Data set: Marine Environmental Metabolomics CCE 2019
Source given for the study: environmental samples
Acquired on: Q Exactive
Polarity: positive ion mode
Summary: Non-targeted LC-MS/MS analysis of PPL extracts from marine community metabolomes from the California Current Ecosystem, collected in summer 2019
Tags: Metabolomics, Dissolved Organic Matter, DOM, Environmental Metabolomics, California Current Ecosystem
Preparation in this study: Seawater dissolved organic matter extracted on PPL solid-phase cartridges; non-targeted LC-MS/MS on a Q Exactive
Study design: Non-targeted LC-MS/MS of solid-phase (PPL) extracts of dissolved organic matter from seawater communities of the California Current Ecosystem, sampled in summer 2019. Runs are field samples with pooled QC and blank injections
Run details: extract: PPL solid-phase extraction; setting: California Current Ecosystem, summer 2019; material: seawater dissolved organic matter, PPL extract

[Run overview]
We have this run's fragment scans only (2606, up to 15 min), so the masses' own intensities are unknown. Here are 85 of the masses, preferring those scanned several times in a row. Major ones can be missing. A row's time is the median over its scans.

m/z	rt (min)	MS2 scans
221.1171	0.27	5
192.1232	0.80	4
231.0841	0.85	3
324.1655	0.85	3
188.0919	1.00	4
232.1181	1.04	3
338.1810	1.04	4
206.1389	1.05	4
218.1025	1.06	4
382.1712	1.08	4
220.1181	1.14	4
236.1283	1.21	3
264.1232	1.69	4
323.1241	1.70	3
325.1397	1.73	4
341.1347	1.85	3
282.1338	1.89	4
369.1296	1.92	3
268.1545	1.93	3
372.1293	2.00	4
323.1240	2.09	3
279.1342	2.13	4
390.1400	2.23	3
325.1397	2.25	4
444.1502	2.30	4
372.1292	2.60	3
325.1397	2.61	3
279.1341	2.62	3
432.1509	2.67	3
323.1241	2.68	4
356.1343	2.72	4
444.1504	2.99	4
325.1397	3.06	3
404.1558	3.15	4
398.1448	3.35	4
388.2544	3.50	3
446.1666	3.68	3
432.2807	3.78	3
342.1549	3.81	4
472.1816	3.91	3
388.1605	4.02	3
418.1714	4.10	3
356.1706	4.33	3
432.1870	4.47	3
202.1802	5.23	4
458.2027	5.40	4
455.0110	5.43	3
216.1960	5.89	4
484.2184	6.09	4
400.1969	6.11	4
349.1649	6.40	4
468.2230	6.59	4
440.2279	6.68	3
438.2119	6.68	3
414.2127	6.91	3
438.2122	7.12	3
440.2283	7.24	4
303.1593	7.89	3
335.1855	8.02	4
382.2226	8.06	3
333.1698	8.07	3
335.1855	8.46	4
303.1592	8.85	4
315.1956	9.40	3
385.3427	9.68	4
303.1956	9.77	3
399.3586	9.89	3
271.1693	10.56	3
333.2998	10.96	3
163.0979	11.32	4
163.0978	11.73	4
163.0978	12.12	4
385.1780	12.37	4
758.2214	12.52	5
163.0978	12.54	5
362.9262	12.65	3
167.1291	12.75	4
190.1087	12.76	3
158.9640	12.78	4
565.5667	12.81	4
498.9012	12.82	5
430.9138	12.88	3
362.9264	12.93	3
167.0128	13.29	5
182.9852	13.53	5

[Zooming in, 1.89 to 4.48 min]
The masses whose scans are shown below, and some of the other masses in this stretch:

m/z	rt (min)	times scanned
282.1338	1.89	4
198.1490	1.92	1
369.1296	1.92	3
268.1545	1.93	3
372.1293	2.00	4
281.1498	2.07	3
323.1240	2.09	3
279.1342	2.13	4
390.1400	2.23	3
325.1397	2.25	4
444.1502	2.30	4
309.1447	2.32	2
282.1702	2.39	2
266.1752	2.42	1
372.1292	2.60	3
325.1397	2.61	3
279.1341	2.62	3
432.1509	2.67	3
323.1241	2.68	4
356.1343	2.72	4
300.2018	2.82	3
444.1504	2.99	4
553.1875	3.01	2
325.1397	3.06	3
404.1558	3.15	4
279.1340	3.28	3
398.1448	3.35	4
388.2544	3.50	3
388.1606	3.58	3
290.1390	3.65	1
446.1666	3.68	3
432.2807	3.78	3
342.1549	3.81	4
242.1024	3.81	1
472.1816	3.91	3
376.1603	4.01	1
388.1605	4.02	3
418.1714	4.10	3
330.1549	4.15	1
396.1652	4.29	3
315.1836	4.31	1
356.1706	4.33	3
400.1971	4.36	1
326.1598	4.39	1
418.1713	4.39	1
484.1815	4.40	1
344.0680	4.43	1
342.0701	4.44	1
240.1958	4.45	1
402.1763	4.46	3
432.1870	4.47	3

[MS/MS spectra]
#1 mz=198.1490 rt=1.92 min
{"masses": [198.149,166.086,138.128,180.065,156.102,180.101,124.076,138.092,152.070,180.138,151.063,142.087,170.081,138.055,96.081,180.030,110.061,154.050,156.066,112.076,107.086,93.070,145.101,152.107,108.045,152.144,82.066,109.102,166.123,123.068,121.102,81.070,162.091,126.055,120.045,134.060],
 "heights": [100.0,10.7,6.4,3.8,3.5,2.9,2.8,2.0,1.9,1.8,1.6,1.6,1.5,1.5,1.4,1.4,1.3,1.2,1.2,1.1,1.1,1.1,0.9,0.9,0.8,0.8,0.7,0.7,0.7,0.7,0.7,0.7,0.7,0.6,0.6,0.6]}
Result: Ion formula C11H20NO2+; adduct and structure open.

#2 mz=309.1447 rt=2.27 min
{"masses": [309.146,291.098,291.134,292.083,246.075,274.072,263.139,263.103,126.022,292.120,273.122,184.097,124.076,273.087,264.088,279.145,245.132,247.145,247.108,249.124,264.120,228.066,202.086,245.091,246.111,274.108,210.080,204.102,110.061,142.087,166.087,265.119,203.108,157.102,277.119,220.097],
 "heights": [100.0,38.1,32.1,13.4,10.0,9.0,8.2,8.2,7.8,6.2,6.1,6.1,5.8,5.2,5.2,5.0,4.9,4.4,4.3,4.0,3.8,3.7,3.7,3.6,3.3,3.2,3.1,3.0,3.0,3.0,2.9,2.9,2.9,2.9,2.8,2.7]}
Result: Ion formula C15H21N2O5+; adduct and structure open.
Annotated peaks:
m/z 309.146 C15H21N2O5+ precursor
m/z 292.120 C15H18NO5+ (NH3 lost)
m/z 291.134 C15H19N2O4+ (H2O lost)
m/z 277.119 C14H17N2O4+ (CH4O lost)
m/z 274.108 C15H16NO4+ (H2O + NH3 lost)
m/z 265.119 C13H17N2O4+ (C2H4O lost)
m/z 264.088 C13H14NO5+ (C2H7N lost)
m/z 263.139 C14H19N2O3+ (CH2O2 lost)
m/z 263.103 C13H15N2O4+ (C2H6O lost)
m/z 249.124 C13H17N2O3+ (C2H4O2 lost)
m/z 247.145 C14H19N2O2+ (CH2O3 lost)
m/z 247.108 C13H15N2O3+ (C2H6O2 lost)
m/z 228.066 C13H10NO3+
m/z 220.097 C12H14NO3+ (C3H7NO2 lost)
m/z 204.102 C12H14NO2+
m/z 203.108 C13H15O2+
m/z 202.086 C12H12NO2+
m/z 184.097 C9H14NO3+
m/z 166.087 C9H12NO2+
m/z 142.087 C7H12NO2+
m/z 124.076 C7H10NO+
m/z 110.061 C6H8NO+

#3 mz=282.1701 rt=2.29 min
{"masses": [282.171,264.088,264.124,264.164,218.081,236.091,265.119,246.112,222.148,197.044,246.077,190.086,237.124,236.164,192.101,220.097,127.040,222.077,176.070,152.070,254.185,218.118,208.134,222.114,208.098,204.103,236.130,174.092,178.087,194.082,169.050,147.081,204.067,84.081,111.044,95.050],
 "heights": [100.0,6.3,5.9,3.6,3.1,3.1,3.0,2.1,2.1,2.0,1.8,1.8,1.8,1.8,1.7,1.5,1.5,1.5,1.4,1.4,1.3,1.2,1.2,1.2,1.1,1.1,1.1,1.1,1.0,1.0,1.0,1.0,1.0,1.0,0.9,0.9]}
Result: Ion formula C15H24NO4+; adduct and structure open. This scan alone may not settle the call.

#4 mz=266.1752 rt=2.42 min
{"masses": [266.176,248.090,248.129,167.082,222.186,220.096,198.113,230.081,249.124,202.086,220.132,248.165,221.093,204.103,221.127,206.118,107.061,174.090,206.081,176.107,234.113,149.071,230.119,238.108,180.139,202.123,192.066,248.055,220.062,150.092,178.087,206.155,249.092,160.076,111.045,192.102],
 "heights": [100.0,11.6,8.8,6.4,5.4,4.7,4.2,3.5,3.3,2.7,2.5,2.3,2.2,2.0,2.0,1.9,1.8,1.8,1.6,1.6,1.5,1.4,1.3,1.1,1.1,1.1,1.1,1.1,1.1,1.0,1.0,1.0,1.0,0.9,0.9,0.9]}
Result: Ion formula C15H24NO3+; adduct and structure open. This scan alone may not settle the call.

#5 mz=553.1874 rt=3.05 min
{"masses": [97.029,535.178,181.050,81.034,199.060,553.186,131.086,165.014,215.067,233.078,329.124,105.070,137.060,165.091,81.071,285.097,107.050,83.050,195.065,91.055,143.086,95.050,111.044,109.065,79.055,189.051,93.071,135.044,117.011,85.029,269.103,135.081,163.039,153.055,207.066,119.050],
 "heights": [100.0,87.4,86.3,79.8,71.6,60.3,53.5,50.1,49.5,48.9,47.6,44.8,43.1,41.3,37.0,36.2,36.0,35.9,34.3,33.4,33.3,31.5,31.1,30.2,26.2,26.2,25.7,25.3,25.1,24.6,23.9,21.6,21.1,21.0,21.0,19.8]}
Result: Losses from the precursor: H2O to 535.178. Formula candidates: C21H33N2O15+, score 0.85. Assuming C21H33N2O15+: peaks explained: 535.178 C21H31N2O14+, 329.124 C15H21O8+, 285.097 C13H17O7+, 269.103 C13H17O6+, 233.078 C8H13N2O6+, 215.067 C8H11N2O5+, 207.066 C11H11O4+, 199.060 C9H11O5+, 189.051 C6H9N2O5+, 181.050 C9H9O4+, 165.091 C10H13O2+, 165.014 C3H5N2O6+, 163.039 C9H7O3+, 153.055 C8H9O3+, 143.086 C11H11+, 137.060 C8H9O2+, 135.081 C9H11O+, 135.044 C8H7O2+, 131.086 C10H11+, 119.050 C8H7O+, 111.044 C6H7O2+, 109.065 C7H9O+, 107.050 C7H7O+, 105.070 C8H9+, 97.029 C5H5O2+, 95.050 C6H7O+, 93.071 C7H9+, 91.055 C7H7+, 85.029 C4H5O2+, 83.050 C5H7O+, 81.071 C6H9+, 81.034 C5H5O+, 79.055 C6H7+. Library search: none.

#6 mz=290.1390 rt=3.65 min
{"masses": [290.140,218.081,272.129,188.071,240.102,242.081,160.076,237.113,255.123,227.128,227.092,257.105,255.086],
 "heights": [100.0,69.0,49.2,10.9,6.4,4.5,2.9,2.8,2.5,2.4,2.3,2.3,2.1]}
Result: C16H20NO4+; most likely C16H19NO4 as [M+H]+. No structure assigned. Likely class: Quinolines and derivatives.
Annotated peaks:
m/z 290.140 C16H20NO4+ precursor
m/z 272.129 C16H18NO3+ (H2O lost)
m/z 242.081 C14H12NO3+
m/z 240.102 C15H14NO2+
m/z 237.113 C13H17O4+ (C3H3N lost)
m/z 218.081 C12H12NO3+ (C4H8O lost)
m/z 188.071 C11H10NO2+
m/z 160.076 C10H10NO+
Possible structures for C16H19NO4 [M+H]+ (probability):
Balfourodine, COc1cccc2c(=O)c3c(n(C)c12)OC(C(C)(C)O)C3 (0.12)
COc1cccc2c3c(c(=O)n(C)c12)CC(C(C)(C)O)O3 (0.12)
COc1c2c(nc3c(OC)cccc13)OC(C)(C)C(O)C2 (0.07)
COc1c2c(nc3c(OC)cccc13)OC(C(C)(C)O)C2 (0.04)
not listed (0.65)

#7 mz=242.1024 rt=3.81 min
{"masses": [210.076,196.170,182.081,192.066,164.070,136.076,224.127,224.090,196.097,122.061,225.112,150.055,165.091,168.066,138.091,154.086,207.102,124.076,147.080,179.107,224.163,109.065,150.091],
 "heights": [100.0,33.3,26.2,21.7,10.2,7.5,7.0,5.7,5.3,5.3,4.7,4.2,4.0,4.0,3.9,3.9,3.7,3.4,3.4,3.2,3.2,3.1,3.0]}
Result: C11H16NO5+; most likely C11H15NO5 as [M+H]+. No structure assigned.
Annotated peaks:
m/z 210.076 C10H12NO4+ (CH4O lost)
m/z 196.097 C10H14NO3+ (CH2O2 lost)
m/z 192.066 C10H10NO3+
m/z 182.081 C9H12NO3+ (C2H4O2 lost)
m/z 168.066 C8H10NO3+ (C3H6O2 lost)
m/z 165.091 C10H13O2+ (CH3NO3 lost)
m/z 164.070 C9H10NO2+ (C2H6O3 lost)
m/z 150.055 C8H8NO2+ (C3H8O3 lost)
m/z 136.076 C8H10NO+
m/z 122.061 C7H8NO+

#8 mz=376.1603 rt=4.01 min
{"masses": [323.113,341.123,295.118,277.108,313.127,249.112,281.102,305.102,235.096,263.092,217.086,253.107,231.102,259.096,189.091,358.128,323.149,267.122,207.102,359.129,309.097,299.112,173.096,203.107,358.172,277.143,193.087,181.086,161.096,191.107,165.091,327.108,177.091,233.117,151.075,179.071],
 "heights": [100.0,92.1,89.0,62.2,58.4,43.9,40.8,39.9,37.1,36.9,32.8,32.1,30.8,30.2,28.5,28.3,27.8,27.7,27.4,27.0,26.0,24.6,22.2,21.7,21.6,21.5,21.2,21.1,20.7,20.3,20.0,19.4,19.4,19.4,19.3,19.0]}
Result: C16H26NO9+; most likely C16H22O9 as [M+NH4]+. No structure assigned.
Annotated peaks:
m/z 358.128 C16H22O9+•
m/z 327.108 C15H19O8+
m/z 323.113 C16H19O7+ (2 H2O + NH3 lost)
m/z 309.097 C15H17O7+
m/z 305.102 C16H17O6+
m/z 299.112 C14H19O7+ (C2H7NO2 lost)
m/z 295.118 C15H19O6+
m/z 281.102 C14H17O6+
m/z 277.108 C15H17O5+
m/z 263.092 C14H15O5+
m/z 253.107 C13H17O5+
m/z 249.112 C14H17O4+
m/z 235.096 C13H15O4+
m/z 233.117 C14H17O3+
m/z 231.102 C14H15O3+
m/z 217.086 C13H13O3+
m/z 207.102 C12H15O3+
m/z 203.107 C13H15O2+
m/z 193.087 C11H13O3+
m/z 191.107 C12H15O2+
m/z 189.091 C12H13O2+
m/z 181.086 C10H13O3+
m/z 179.071 C10H11O3+
m/z 177.091 C11H13O2+
m/z 165.091 C10H13O2+
m/z 161.096 C11H13O+
m/z 151.075 C9H11O2+

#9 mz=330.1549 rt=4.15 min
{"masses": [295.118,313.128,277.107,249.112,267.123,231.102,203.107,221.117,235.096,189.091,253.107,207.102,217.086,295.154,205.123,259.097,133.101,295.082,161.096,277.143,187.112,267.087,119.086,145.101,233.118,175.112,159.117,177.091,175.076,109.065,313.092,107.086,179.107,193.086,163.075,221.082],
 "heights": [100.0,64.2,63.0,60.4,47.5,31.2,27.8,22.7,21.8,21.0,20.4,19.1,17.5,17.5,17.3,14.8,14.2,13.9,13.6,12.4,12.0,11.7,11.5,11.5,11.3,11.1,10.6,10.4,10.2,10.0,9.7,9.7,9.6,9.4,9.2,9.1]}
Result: C15H24NO7+; most likely C15H20O7 as [M+NH4]+. No structure assigned.
Annotated peaks:
m/z 295.118 C15H19O6+ (H2O + NH3 lost)
m/z 277.107 C15H17O5+ (2 H2O + NH3 lost)
m/z 267.123 C14H19O5+ (CH5NO2 lost)
m/z 267.087 C13H15O6+
m/z 259.097 C15H15O4+
m/z 253.107 C13H17O5+ (C2H7NO2 lost)
m/z 249.112 C14H17O4+
m/z 235.096 C13H15O4+
m/z 233.118 C14H17O3+
m/z 231.102 C14H15O3+
m/z 221.117 C13H17O3+
m/z 221.082 C12H13O4+
m/z 217.086 C13H13O3+
m/z 207.102 C12H15O3+
m/z 205.123 C13H17O2+
m/z 203.107 C13H15O2+
m/z 193.086 C11H13O3+
m/z 189.091 C12H13O2+
m/z 187.112 C13H15O+
m/z 179.107 C11H15O2+
m/z 177.091 C11H13O2+
m/z 175.112 C12H15O+
m/z 175.076 C11H11O2+
m/z 163.075 C10H11O2+
m/z 161.096 C11H13O+
m/z 159.117 C12H15+
m/z 119.086 C9H11+
m/z 109.065 C7H9O+
m/z 107.086 C8H11+

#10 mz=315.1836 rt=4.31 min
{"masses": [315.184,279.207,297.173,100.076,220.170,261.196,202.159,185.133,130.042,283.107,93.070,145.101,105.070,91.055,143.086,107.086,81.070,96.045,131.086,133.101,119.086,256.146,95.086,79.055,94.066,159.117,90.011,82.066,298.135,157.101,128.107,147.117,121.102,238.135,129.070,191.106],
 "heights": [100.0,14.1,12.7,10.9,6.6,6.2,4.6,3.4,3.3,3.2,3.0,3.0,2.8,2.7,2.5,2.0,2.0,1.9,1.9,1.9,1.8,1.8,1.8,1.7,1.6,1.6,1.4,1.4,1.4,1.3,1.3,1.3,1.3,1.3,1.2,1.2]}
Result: Losses from the precursor: H2O to 297.173, HCl to 279.207. By mass alone: 159.117 C12H15+, 147.117 C11H15+, 143.086 C11H11+, 131.086 C10H11+, 129.070 C10H9+, 128.107 C7H14NO+, 121.102 C9H13+, 119.086 C9H11+, 107.086 C8H11+, 105.070 C8H9+, 100.076 C5H10NO+, 96.045 C5H6NO+, 95.086 C7H11+, 94.066 C6H8N+, 93.070 C7H9+, 91.055 C7H7+, 82.066 C5H8N+, 81.070 C6H9+, 79.055 C6H7+. Commonly read as 91.055 (benzyl or tropylium), though other structures fit. Formula candidates: C16H28ClN2O2+, score 0.18. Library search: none.

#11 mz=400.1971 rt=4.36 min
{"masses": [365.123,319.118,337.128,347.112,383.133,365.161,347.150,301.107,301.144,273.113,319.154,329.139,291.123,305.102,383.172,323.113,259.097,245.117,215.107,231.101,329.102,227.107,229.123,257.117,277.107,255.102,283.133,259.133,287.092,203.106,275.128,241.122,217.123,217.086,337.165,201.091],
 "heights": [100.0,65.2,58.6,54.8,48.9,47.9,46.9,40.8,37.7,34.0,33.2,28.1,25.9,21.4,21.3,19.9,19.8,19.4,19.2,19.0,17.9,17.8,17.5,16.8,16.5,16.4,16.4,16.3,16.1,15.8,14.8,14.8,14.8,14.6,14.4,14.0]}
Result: C19H30NO8+; most likely C19H26O8 as [M+NH4]+. No structure assigned.
Annotated peaks:
m/z 383.172 C19H27O8+ (NH3 lost)
m/z 365.161 C19H25O7+ (H2O + NH3 lost)
m/z 347.150 C19H23O6+ (2 H2O + NH3 lost)
m/z 337.165 C18H25O6+ (CH5NO2 lost)
m/z 337.128 C17H21O7+
m/z 329.139 C19H21O5+
m/z 323.113 C16H19O7+
m/z 319.154 C18H23O5+
m/z 319.118 C17H19O6+
m/z 305.102 C16H17O6+
m/z 301.144 C18H21O4+
m/z 301.107 C17H17O5+
m/z 291.123 C16H19O5+
m/z 287.092 C16H15O5+
m/z 283.133 C18H19O3+
m/z 275.128 C16H19O4+
m/z 273.113 C16H17O4+
m/z 259.133 C16H19O3+
m/z 257.117 C16H17O3+
m/z 255.102 C16H15O3+
m/z 241.122 C16H17O2+
m/z 217.123 C14H17O2+
m/z 217.086 C13H13O3+
m/z 215.107 C14H15O2+
m/z 201.091 C13H13O2+

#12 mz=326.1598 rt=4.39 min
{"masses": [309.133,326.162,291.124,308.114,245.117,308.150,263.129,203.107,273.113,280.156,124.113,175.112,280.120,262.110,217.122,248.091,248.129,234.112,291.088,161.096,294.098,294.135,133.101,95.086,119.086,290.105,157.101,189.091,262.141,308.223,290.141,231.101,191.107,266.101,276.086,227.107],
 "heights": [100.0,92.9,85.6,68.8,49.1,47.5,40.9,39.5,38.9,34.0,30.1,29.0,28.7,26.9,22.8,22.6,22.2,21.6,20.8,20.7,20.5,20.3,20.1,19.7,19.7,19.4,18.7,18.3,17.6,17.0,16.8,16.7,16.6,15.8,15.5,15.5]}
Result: Ion formula C16H24NO6+; adduct and structure open.
Annotated peaks:
m/z 326.162 C16H24NO6+ precursor
m/z 308.150 C16H22NO5+ (H2O lost)
m/z 294.135 C15H20NO5+ (CH4O lost)
m/z 291.124 C16H19O5+ (H2O + NH3 lost)
m/z 280.156 C15H22NO4+ (CH2O2 lost)
m/z 273.113 C16H17O4+ (2 H2O + NH3 lost)
m/z 263.129 C15H19O4+ (CH5NO2 lost)
m/z 248.129 C14H18NO3+ (C2H6O3 lost)
m/z 245.117 C15H17O3+
m/z 234.112 C13H16NO3+ (C3H8O3 lost)
m/z 227.107 C15H15O2+
m/z 217.122 C14H17O2+
m/z 203.107 C13H15O2+
m/z 191.107 C12H15O2+
m/z 189.091 C12H13O2+
m/z 175.112 C12H15O+
m/z 161.096 C11H13O+
m/z 124.113 C8H14N+
m/z 119.086 C9H11+
m/z 95.086 C7H11+

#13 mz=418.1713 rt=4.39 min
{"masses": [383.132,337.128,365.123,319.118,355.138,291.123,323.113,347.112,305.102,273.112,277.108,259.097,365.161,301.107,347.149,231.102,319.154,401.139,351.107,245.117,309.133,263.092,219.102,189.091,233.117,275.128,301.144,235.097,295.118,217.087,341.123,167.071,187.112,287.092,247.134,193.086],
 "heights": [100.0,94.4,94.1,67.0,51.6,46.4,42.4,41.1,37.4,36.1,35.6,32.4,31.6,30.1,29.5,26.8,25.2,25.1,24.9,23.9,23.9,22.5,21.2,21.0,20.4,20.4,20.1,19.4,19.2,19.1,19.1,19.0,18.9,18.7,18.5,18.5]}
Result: C18H28NO10+; most likely C18H24O10 as [M+NH4]+. No structure assigned.
Annotated peaks:
m/z 351.107 C17H19O8+
m/z 341.123 C16H21O8+ (C2H7NO2 lost)
m/z 337.128 C17H21O7+
m/z 323.113 C16H19O7+
m/z 319.118 C17H19O6+
m/z 309.133 C16H21O6+
m/z 305.102 C16H17O6+
m/z 301.107 C17H17O5+
m/z 295.118 C15H19O6+
m/z 291.123 C16H19O5+
m/z 287.092 C16H15O5+
m/z 277.108 C15H17O5+
m/z 275.128 C16H19O4+
m/z 273.112 C16H17O4+
m/z 259.097 C15H15O4+
m/z 247.134 C15H19O3+
m/z 245.117 C15H17O3+
m/z 235.097 C13H15O4+
m/z 219.102 C13H15O3+
m/z 217.087 C13H13O3+
m/z 193.086 C11H13O3+
m/z 189.091 C12H13O2+
m/z 187.112 C13H15O+
m/z 167.071 C9H11O3+

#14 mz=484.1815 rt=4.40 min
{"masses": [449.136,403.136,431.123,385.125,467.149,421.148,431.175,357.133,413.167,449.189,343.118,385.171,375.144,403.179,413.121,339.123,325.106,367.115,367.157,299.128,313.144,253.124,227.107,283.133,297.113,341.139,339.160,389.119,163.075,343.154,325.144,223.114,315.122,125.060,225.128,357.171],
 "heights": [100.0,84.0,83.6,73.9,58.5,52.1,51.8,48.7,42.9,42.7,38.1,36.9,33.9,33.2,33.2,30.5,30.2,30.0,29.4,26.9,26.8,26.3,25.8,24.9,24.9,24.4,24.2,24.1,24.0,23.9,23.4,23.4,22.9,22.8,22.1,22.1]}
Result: C22H30NO11+; most likely C22H26O11 as [M+NH4]+. No structure assigned.

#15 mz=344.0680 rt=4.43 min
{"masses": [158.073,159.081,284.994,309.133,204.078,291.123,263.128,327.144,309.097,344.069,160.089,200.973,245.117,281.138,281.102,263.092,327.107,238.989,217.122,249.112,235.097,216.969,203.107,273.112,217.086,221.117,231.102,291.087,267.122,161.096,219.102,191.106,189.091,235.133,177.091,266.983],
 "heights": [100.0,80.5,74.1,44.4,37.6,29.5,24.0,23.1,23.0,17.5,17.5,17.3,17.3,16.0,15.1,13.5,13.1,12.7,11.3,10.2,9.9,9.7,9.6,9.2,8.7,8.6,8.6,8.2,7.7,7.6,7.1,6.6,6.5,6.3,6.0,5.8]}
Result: Reads as calcium adduct ion (CaC9H22NO8S+).

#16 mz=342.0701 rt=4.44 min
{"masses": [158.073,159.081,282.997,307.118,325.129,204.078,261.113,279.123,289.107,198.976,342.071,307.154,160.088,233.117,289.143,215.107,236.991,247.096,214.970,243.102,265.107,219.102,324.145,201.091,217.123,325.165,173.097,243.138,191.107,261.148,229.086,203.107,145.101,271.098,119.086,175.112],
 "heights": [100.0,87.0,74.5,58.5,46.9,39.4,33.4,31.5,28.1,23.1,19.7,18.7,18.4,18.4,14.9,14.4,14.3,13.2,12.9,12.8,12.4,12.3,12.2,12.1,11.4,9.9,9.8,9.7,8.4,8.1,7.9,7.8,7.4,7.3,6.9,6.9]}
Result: Reads as calcium adduct ion (CaC9H20NO10+).

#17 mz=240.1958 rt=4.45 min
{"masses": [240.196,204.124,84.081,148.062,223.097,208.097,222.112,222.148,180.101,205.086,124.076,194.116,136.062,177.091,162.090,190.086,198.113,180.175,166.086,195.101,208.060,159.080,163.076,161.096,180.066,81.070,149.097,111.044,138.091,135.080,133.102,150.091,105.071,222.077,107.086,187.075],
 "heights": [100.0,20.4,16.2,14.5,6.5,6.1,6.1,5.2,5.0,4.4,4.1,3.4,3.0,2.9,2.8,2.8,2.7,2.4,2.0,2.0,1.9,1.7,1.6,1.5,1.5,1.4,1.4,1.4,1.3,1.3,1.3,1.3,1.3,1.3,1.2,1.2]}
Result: Ion formula C14H26NO2+; adduct and structure open. This scan alone may not settle the call.

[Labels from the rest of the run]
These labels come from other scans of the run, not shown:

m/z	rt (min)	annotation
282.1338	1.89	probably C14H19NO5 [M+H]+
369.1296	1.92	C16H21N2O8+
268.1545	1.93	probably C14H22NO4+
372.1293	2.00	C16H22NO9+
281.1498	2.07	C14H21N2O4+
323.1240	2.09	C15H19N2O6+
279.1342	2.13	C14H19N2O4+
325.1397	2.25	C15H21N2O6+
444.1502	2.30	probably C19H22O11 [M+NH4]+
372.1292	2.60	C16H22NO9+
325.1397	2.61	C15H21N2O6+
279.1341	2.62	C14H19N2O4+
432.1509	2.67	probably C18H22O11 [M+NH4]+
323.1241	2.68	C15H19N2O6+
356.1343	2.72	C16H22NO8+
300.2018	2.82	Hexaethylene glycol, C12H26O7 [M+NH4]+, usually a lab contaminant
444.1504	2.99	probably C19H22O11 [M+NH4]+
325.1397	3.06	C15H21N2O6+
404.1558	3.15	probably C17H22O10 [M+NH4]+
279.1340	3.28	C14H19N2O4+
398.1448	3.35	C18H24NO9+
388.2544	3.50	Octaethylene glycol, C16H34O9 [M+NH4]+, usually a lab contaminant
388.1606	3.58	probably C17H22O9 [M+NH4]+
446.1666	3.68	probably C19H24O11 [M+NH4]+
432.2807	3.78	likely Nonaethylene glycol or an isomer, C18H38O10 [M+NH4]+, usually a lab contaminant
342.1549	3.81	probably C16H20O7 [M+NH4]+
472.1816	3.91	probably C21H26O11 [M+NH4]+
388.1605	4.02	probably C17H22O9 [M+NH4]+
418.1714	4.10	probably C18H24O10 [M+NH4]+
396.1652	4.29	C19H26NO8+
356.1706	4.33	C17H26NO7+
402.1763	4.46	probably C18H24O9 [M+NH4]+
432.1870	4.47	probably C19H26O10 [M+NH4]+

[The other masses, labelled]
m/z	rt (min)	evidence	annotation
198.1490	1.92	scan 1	probably C11H20NO2+
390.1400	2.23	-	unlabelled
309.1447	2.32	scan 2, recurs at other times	C15H21N2O5+ (perhaps background, or a peak's tail)
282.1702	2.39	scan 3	probably C15H24NO4+
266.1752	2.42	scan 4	probably C15H24NO3+
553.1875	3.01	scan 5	unlabelled
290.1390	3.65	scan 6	probably C16H19NO4 [M+H]+
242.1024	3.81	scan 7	probably C11H15NO5 [M+H]+
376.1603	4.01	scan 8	probably C16H22O9 [M+NH4]+
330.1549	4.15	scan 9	probably C15H20O7 [M+NH4]+
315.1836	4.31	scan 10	unlabelled
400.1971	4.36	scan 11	probably C19H26O8 [M+NH4]+
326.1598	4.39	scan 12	C16H24NO6+
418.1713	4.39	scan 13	probably C18H24O10 [M+NH4]+
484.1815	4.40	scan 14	probably C22H26O11 [M+NH4]+
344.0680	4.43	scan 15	probably a calcium adduct ion
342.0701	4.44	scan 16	probably a calcium adduct ion
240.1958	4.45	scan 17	probably C14H26NO2+